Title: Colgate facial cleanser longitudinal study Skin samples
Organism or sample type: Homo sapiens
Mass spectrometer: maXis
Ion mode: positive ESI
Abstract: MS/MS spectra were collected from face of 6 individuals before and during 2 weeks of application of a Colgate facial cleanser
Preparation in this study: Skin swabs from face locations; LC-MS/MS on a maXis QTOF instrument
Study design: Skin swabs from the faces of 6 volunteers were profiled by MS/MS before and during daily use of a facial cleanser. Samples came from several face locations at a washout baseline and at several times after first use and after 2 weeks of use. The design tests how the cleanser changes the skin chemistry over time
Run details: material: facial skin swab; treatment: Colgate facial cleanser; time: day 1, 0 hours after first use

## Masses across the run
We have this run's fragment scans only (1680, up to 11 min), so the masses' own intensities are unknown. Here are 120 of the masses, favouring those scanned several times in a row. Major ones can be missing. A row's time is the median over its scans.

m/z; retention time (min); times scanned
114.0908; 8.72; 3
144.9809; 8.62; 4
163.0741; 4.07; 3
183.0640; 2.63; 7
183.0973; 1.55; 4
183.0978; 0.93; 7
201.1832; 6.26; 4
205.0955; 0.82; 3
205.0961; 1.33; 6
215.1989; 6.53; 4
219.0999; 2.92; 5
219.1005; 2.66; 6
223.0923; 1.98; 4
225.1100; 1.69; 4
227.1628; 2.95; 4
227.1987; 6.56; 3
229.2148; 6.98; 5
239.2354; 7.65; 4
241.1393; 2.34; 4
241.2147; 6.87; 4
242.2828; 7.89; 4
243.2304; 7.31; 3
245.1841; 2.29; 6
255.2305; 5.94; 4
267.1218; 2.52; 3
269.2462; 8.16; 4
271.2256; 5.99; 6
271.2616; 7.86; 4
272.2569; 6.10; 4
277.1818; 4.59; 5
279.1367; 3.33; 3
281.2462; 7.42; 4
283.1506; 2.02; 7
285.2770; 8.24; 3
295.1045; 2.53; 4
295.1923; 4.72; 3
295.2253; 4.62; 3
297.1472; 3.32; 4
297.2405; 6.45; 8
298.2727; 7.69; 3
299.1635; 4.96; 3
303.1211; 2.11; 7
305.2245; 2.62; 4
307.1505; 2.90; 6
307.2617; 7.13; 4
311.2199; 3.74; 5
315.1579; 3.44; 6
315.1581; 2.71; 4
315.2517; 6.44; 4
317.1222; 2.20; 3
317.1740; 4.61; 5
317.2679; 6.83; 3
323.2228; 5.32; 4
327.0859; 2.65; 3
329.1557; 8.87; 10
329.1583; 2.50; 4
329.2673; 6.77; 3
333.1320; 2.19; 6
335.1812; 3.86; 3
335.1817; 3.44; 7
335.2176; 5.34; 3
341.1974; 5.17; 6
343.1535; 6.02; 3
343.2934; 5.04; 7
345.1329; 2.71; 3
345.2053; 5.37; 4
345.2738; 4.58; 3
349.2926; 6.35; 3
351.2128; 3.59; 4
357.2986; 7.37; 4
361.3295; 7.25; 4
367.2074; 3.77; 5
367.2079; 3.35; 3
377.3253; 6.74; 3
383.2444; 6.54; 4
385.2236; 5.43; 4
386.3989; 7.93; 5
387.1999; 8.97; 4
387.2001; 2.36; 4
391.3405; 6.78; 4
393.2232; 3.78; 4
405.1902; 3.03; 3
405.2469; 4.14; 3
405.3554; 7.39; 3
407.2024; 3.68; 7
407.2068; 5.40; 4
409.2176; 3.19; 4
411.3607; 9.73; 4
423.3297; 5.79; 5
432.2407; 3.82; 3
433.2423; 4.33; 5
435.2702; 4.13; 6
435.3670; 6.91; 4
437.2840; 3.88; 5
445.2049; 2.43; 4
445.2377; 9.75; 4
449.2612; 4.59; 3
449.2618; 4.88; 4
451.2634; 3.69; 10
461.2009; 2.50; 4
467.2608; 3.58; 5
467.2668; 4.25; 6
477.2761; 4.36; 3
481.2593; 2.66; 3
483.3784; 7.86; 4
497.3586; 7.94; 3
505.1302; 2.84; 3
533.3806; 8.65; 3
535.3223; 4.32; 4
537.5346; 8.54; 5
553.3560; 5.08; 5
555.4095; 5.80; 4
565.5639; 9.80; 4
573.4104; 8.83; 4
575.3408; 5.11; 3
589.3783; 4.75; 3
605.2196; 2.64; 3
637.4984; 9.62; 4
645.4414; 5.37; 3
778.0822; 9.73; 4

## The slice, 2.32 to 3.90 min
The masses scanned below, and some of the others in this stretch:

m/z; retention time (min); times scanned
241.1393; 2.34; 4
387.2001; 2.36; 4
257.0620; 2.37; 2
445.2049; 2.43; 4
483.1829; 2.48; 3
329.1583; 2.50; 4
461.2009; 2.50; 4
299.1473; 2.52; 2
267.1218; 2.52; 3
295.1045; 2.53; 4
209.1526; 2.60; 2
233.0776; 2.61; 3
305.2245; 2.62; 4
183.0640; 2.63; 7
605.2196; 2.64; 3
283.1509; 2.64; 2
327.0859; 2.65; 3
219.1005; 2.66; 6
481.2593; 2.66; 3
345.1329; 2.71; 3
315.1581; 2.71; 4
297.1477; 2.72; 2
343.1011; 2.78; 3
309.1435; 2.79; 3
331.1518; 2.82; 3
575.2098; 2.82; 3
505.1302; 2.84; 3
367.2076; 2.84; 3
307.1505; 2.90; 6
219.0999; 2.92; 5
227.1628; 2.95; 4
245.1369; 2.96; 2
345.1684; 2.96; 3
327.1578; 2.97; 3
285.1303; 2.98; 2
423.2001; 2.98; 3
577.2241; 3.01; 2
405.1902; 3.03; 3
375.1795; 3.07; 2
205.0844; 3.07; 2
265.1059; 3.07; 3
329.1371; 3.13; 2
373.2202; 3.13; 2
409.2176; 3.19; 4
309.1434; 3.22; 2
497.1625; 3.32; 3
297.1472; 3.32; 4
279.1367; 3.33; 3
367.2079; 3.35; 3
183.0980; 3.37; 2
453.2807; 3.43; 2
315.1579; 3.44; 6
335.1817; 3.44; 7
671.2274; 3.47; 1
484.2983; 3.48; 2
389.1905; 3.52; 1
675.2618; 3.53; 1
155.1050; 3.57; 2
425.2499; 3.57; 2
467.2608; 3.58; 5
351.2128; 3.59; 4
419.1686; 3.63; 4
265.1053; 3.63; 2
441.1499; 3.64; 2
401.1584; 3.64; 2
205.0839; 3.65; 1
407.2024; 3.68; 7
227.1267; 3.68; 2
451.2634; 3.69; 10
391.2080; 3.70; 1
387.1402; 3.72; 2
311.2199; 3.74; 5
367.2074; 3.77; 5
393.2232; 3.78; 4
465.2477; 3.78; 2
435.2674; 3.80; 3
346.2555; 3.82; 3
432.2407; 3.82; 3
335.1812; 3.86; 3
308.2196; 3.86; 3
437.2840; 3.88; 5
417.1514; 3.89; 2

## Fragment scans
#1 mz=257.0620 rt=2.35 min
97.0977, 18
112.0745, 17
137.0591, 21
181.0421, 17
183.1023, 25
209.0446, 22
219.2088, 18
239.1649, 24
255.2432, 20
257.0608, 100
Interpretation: Unknown.

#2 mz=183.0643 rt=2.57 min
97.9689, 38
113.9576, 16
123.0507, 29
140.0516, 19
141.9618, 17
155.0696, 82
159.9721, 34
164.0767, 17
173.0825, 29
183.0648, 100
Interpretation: Ion C9H11O4+, likely [M+H]+ of C9H10O4; structure open.

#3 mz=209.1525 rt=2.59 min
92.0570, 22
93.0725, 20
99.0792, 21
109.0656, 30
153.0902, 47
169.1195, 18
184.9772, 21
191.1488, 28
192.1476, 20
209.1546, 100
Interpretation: Composition C13H21O2+; not identified further. A better scan would help confirm this.

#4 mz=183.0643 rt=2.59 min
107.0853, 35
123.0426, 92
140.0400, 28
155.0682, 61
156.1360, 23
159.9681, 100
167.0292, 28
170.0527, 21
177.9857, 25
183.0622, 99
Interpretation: Neutral losses: C2H4O2 to 123.0426. By mass alone: 107.0853 C8H11+.

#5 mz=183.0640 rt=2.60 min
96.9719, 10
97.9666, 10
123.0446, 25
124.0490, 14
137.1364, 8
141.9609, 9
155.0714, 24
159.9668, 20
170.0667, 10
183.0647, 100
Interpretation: Ion C9H11O4+, likely [M+H]+ of C9H10O4; structure open.

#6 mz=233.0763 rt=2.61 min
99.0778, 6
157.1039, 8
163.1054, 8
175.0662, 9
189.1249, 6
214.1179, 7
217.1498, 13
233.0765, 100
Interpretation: Tentative composition C11H14NaO4+. A better scan would help confirm this.

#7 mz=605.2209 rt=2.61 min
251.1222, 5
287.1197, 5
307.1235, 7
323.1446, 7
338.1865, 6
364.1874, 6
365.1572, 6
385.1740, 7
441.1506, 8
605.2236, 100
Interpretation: [M+Na]+ of C28H38O13; a weak lead is Lyoniresinol 9'-glucoside, COc1cc(C2c3c(cc(OC)c(O)c3OC)CC(CO)C2COC2OC(CO)C(O)C(O)C2O)cc(OC)c1O or something close to it. A better scan would help confirm this.
Peaks:
- 441.1506 C22H26NaO8+
- 605.2236 precursor

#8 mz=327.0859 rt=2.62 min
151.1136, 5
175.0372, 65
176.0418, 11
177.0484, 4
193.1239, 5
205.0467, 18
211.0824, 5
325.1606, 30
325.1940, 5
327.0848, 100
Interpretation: Tentative composition C18H15O6+. A better scan would help confirm this. Some main peaks are unassigned, so the spectrum may be mixed.

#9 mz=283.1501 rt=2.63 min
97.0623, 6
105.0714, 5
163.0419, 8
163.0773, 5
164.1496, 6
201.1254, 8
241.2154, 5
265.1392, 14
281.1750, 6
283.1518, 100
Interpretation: Neutral losses: H2O to 265.1392.

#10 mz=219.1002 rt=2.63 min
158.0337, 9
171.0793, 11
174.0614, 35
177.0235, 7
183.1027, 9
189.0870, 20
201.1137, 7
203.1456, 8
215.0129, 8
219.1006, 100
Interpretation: Composition C13H15O3+; not identified further. A better scan would help confirm this.

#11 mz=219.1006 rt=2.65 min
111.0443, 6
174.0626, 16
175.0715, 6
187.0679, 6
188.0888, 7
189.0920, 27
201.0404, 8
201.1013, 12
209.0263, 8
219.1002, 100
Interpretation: Composition C13H15O3+; not identified further. A better scan would help confirm this.

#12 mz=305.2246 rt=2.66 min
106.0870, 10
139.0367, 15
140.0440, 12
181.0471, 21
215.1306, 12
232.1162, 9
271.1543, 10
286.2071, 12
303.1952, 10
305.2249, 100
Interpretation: By mass alone: 106.0870 C4H12NO2+.

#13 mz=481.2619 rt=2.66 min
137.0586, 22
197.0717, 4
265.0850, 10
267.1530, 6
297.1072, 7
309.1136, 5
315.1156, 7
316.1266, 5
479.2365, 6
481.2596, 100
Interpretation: Tentative composition C20H42NaO11+. Another ion of the same compound would help confirm this.

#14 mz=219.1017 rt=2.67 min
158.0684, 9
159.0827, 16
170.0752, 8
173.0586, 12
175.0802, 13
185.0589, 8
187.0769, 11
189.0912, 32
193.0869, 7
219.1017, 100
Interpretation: Tentative composition C13H15O3+.

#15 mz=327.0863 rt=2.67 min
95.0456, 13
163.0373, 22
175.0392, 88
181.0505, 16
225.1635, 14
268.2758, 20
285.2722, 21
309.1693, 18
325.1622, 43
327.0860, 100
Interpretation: Tentative composition C18H15O6+.

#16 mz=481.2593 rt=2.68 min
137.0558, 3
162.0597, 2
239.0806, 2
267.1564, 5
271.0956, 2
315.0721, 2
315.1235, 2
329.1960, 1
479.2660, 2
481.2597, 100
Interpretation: Composition C20H42NaO11+; not identified further. Another ion of the same compound would help confirm this.

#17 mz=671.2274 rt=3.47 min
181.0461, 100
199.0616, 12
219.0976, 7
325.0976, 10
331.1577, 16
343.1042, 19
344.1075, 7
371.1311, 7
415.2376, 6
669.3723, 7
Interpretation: Tentative composition C34H39O14+. A better scan would help confirm this. Some main peaks are unassigned, so the spectrum may be mixed.

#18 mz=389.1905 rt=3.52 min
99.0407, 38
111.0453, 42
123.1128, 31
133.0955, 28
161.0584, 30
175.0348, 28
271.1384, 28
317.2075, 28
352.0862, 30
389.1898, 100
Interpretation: Tentative composition C20H30NaO6+. Another ion of the same compound would help confirm this. Some main peaks are unassigned, so the spectrum may be mixed.

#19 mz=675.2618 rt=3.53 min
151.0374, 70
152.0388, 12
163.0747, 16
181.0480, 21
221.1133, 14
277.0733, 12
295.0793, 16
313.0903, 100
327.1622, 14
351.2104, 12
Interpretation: Ion C34H43O14+, likely [M+H]+ of C34H42O14; structure open.
Structure candidates for C34H42O14 [M+H]+, most likely first:
- COc1cc(CC(CO)C(CO)Cc2ccc(OC3OC(COC(=O)c4ccc(O)c(OC)c4)C(O)C(O)C3O)c(OC)c2)ccc1O 20%
- none of these 80%
Peaks:
- 163.0747 C10H11O2+
- 181.0480 C9H9O4+
- 295.0793 C14H15O7+
- 313.0903 C14H17O8+
- 327.1622 C13H27O9+
- 351.2104 C27H27+

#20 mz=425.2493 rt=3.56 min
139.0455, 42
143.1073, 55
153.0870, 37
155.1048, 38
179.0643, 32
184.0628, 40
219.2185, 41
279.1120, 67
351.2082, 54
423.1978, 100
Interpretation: By mass alone: 143.1073 C8H15O2+.

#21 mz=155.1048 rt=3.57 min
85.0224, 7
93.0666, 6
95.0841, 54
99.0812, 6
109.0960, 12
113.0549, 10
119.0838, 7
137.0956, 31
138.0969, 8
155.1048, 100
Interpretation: Tentative composition C7H16NaO2+. A better scan would help confirm this.
Peaks:
- 99.0812 C6H11O+
- 155.1048 precursor

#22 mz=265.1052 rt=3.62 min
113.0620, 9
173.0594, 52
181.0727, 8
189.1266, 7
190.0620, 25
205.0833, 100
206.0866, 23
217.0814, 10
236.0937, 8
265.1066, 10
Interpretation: Composition C14H17O5+; not identified further. A better scan would help confirm this. Some main peaks are unassigned, so the spectrum may be mixed.

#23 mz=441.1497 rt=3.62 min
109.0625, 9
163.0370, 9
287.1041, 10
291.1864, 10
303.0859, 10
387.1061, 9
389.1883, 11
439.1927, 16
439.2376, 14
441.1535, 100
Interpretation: Tentative composition C22H26NaO8+. A better scan would help confirm this.

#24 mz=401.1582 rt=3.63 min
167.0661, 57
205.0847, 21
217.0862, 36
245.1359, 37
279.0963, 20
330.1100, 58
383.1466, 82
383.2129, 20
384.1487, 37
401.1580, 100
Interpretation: Tentative composition C22H25O7+. Some main peaks are unassigned, so the spectrum may be mixed.

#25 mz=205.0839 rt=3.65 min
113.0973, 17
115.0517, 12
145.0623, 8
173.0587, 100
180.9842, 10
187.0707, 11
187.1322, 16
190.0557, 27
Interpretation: Tentative composition C12H13O3+. A better scan would help confirm this.
Peaks:
- 173.0587 C11H9O2+ loss of CH4O

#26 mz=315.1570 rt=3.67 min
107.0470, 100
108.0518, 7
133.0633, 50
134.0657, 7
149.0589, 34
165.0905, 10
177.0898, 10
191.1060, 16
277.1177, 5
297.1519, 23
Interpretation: Composition C19H23O4+; not identified further. A better scan would help confirm this. Some main peaks are unassigned, so the spectrum may be mixed.

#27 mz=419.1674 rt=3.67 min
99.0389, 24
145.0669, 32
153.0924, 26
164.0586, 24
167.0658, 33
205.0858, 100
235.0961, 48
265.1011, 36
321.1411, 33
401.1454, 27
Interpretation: Composition C22H27O8+; not identified further. A better scan would help confirm this. Some main peaks are unassigned, so the spectrum may be mixed.

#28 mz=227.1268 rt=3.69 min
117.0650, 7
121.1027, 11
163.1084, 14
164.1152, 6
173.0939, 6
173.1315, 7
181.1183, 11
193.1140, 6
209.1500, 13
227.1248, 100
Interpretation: Unassigned.

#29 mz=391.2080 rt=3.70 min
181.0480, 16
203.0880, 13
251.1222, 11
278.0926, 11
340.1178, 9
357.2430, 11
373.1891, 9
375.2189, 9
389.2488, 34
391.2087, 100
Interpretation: Tentative composition C20H32NaO6+. A better scan would help confirm this.

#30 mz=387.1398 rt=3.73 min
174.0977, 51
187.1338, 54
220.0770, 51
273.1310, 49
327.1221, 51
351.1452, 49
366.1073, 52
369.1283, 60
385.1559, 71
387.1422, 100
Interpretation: Tentative composition C21H23O7+. A better scan would help confirm this. Some main peaks are unassigned, so the spectrum may be mixed.

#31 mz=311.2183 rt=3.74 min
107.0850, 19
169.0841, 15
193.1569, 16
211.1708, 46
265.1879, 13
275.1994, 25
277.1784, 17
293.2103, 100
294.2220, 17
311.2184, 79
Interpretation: Composition C18H31O4+; not identified further. A better scan would help confirm this.
Peaks:
- 107.0850 C8H11+
- 193.1569 C13H21O+
- 275.1994 C18H27O2+ loss of 2 H2O
- 277.1784 C17H25O3+
- 293.2103 C18H29O3+ loss of H2O
- 311.2184 precursor

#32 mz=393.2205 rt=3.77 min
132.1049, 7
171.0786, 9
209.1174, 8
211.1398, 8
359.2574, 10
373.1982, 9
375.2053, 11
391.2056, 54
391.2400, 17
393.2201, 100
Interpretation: Unknown.

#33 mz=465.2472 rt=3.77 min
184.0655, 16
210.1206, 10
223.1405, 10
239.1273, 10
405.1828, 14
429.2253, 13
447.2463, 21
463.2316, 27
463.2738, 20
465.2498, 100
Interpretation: Neutral losses: 2 H2O to 429.2253.

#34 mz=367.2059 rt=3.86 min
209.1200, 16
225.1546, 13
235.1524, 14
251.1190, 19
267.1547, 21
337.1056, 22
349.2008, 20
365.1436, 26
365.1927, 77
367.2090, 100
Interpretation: Tentative composition C18H32NaO6+. A better scan would help confirm this.

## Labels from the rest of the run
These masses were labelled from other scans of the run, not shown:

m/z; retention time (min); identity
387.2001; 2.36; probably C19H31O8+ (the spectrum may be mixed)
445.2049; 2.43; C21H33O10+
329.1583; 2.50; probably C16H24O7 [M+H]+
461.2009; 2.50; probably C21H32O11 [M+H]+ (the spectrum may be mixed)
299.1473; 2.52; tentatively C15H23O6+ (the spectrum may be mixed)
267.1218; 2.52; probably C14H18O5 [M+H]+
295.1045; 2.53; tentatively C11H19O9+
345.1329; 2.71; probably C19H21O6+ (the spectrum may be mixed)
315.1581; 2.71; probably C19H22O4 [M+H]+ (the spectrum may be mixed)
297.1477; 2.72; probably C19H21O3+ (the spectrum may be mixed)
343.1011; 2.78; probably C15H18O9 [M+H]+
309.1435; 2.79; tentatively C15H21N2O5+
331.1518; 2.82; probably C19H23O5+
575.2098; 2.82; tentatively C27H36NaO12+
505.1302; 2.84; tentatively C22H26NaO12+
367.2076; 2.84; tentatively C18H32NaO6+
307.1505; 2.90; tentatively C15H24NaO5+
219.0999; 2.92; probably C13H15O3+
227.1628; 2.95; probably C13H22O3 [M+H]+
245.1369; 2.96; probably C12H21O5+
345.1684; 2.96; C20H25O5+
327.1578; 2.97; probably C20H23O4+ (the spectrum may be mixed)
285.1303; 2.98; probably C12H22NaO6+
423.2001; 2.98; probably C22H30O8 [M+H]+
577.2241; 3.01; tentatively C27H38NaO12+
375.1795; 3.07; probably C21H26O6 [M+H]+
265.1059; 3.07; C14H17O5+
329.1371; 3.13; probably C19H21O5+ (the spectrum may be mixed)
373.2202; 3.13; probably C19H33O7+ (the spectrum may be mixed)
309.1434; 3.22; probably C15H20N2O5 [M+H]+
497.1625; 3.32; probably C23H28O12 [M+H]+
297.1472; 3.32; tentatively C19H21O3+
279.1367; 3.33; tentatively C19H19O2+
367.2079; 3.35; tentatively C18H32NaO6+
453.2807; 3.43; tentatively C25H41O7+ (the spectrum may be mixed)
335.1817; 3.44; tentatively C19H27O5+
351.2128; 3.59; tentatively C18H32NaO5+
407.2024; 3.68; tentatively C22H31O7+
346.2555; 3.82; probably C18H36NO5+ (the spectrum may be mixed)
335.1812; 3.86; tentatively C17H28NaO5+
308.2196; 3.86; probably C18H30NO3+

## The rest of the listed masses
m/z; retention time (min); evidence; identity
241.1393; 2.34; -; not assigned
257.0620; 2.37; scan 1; not assigned
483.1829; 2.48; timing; probably [M+Na]+ of the molecule that gives 461.2009 (C21H32O11)
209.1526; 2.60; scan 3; probably C13H21O2+
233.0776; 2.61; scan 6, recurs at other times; tentatively C11H14NaO4+ (perhaps background, or a peak's tail)
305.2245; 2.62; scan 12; not assigned
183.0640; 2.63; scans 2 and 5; probably C9H10O4 [M+H]+
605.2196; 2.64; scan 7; tentatively Lyoniresinol 9'-glucoside or an isomer, C28H38O13 [M+Na]+
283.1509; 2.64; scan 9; not assigned
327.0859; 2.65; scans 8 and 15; tentatively C18H15O6+ (the spectrum may be mixed)
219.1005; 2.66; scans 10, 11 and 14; probably C13H15O3+
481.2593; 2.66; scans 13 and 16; tentatively C20H42NaO11+
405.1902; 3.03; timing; probably [M+H-H2O]+ of the molecule that gives 423.2001 (C22H30O8)
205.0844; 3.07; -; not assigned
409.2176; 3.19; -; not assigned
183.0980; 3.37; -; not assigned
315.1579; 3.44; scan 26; probably C19H23O4+ (the spectrum may be mixed)
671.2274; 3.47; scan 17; tentatively C34H39O14+ (the spectrum may be mixed)
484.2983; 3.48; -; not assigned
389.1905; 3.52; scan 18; tentatively C20H30NaO6+ (the spectrum may be mixed)
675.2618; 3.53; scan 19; probably C34H42O14 [M+H]+
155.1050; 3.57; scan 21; tentatively C7H16NaO2+
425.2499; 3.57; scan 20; not assigned
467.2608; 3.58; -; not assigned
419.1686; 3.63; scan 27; probably C22H27O8+ (the spectrum may be mixed)
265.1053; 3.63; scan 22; probably C14H17O5+ (the spectrum may be mixed)
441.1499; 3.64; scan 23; tentatively C22H26NaO8+
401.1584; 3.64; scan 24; tentatively C22H25O7+ (the spectrum may be mixed)
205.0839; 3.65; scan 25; tentatively C12H13O3+
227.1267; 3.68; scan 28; not assigned
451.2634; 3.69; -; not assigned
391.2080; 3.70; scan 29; tentatively C20H32NaO6+
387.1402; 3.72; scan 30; tentatively C21H23O7+ (the spectrum may be mixed)
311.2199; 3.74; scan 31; probably C18H31O4+
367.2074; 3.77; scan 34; tentatively C18H32NaO6+
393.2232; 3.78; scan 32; not assigned
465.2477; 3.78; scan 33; not assigned
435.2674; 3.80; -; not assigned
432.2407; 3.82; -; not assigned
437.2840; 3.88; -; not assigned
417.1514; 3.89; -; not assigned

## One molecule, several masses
- At 2.50 min, 2 masses probably come from one molecule, C21H32O11: 461.2009 [M+H]+ and 483.1829 [M+Na]+.
- At 2.98 min, 2 masses probably come from one molecule, C22H30O8: 423.2001 [M+H]+ and 405.1902 [M+H-H2O]+.